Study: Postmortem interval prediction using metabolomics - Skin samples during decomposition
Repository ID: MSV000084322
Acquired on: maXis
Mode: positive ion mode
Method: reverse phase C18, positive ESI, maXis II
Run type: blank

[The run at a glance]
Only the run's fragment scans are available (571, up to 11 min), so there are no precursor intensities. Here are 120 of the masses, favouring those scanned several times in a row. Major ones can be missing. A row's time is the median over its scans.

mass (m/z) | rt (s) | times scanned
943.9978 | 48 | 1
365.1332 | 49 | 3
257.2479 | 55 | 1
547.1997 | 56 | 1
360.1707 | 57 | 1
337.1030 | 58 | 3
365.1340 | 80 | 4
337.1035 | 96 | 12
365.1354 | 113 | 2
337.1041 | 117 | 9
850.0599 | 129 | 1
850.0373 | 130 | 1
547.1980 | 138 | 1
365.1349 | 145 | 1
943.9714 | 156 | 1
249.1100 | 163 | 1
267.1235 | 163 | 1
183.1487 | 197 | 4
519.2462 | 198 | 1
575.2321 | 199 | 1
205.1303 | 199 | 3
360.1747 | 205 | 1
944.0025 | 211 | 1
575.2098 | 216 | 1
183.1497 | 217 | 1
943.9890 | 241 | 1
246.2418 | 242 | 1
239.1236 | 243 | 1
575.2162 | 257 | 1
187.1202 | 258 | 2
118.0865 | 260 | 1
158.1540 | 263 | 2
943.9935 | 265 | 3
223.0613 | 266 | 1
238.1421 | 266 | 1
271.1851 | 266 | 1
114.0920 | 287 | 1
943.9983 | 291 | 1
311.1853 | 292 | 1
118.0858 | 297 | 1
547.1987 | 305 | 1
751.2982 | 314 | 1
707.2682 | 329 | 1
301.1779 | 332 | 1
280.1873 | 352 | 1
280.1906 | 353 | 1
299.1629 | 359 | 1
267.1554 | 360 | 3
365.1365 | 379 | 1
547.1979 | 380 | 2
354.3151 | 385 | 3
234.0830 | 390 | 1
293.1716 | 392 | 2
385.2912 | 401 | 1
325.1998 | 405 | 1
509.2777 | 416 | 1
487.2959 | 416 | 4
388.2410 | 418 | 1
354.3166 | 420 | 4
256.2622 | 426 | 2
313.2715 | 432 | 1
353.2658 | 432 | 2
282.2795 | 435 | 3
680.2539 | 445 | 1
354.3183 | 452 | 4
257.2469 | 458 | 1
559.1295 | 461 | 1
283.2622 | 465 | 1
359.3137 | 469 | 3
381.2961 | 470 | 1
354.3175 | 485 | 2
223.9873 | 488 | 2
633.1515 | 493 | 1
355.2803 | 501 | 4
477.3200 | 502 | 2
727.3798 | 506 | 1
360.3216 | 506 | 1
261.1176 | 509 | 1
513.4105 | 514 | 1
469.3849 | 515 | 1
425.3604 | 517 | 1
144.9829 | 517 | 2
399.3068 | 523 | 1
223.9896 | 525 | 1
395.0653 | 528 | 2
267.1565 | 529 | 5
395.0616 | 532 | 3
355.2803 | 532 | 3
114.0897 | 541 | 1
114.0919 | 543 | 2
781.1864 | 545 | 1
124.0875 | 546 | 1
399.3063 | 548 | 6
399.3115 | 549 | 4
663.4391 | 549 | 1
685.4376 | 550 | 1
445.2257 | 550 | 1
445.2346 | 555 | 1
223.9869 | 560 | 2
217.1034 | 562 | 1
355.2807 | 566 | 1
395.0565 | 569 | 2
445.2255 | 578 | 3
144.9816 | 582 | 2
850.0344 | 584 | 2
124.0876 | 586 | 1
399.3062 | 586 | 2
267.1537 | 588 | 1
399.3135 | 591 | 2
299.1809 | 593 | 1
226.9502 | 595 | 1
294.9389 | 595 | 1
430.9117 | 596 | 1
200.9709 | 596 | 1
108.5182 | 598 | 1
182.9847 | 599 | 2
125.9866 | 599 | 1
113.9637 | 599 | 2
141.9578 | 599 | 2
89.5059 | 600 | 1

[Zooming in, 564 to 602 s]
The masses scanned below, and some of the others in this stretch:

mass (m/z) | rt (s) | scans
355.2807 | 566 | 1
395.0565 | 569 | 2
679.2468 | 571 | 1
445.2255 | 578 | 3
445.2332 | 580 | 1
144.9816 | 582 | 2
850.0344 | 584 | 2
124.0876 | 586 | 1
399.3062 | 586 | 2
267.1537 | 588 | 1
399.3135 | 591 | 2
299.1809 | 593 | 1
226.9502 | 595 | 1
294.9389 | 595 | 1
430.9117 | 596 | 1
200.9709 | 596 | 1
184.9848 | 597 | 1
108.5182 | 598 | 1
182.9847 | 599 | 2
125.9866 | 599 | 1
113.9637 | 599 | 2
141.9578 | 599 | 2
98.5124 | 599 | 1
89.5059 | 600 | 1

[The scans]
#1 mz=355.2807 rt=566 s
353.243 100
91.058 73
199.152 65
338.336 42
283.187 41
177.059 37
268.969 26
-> Best ion formula, uncertain: C21H39O4+. This scan alone may not settle the call.

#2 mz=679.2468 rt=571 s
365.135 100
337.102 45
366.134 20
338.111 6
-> Formula candidates: C29H43O18+ 0.14.

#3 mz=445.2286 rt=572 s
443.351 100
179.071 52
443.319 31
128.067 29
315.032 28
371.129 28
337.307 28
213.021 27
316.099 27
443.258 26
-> Best ion formula, uncertain: C20H39NaO7P+. Another ion of the same compound would help confirm this.

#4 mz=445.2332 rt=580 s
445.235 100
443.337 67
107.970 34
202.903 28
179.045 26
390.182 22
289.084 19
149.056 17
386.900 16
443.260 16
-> Best ion formula, uncertain: C20H39NaO7P+. This scan alone may not settle the call.

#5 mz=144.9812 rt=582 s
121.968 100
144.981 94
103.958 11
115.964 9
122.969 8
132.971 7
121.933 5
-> Likely inorganic or metal-containing ion.

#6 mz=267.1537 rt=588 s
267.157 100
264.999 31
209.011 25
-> Composition C13H24NaO4+; not identified further. This scan alone may not settle the call.

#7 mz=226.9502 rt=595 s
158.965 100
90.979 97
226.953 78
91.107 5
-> Likely salt cluster ion. This scan alone may not settle the call.

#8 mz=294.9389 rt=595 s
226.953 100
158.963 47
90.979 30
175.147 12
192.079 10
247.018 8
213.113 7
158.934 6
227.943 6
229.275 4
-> Likely salt cluster ion.

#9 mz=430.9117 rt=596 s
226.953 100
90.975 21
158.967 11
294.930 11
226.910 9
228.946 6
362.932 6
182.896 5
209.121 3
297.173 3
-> Likely salt cluster ion.

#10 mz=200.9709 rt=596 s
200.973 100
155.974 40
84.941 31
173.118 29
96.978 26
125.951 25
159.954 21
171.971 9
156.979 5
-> Best ion formula, uncertain: C9H3ClNaO2+.

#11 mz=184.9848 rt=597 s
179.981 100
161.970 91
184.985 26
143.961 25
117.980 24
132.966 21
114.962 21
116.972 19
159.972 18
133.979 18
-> Likely inorganic or metal-containing ion. This scan alone may not settle the call.

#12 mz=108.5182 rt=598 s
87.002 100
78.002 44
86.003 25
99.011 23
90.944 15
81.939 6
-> Likely inorganic or metal-containing ion. This scan alone may not settle the call.

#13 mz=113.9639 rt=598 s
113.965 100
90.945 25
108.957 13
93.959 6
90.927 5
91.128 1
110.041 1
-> Likely iron adduct ion: FeC2H4NO+. This scan alone may not settle the call.

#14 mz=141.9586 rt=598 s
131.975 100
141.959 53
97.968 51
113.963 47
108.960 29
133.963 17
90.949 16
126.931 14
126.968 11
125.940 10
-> Likely inorganic or metal-containing ion.

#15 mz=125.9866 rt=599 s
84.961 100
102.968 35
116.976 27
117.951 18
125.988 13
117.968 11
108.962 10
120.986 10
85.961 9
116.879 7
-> Likely inorganic or metal-containing ion. This scan alone may not settle the call.

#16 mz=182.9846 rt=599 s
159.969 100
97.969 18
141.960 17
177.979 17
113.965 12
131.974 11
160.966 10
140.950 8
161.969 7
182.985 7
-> Likely inorganic or metal-containing ion.

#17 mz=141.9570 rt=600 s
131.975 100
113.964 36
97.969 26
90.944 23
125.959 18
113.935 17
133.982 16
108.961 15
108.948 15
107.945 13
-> Likely inorganic or metal-containing ion. This scan alone may not settle the call.

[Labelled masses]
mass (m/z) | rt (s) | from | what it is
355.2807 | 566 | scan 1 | tentatively C21H39O4+
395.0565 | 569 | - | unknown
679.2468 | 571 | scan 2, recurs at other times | unknown (perhaps background, or a peak's tail)
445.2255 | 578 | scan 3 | tentatively C20H39NaO7P+
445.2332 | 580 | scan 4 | tentatively C20H39NaO7P+
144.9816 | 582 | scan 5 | probably an inorganic or metal-containing ion
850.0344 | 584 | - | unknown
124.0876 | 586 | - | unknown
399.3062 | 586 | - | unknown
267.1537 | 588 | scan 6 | probably C13H24NaO4+
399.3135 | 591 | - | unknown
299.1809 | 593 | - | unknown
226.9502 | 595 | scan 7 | probably a salt cluster ion
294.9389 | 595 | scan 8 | probably a salt cluster ion
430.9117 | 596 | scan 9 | probably a salt cluster ion
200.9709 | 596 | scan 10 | tentatively C9H3ClNaO2+
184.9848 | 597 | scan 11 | probably an inorganic or metal-containing ion
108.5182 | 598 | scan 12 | probably an inorganic or metal-containing ion
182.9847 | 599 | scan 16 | probably an inorganic or metal-containing ion
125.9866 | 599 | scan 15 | probably an inorganic or metal-containing ion
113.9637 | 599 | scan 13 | probably an iron adduct ion
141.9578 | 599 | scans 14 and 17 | probably an inorganic or metal-containing ion
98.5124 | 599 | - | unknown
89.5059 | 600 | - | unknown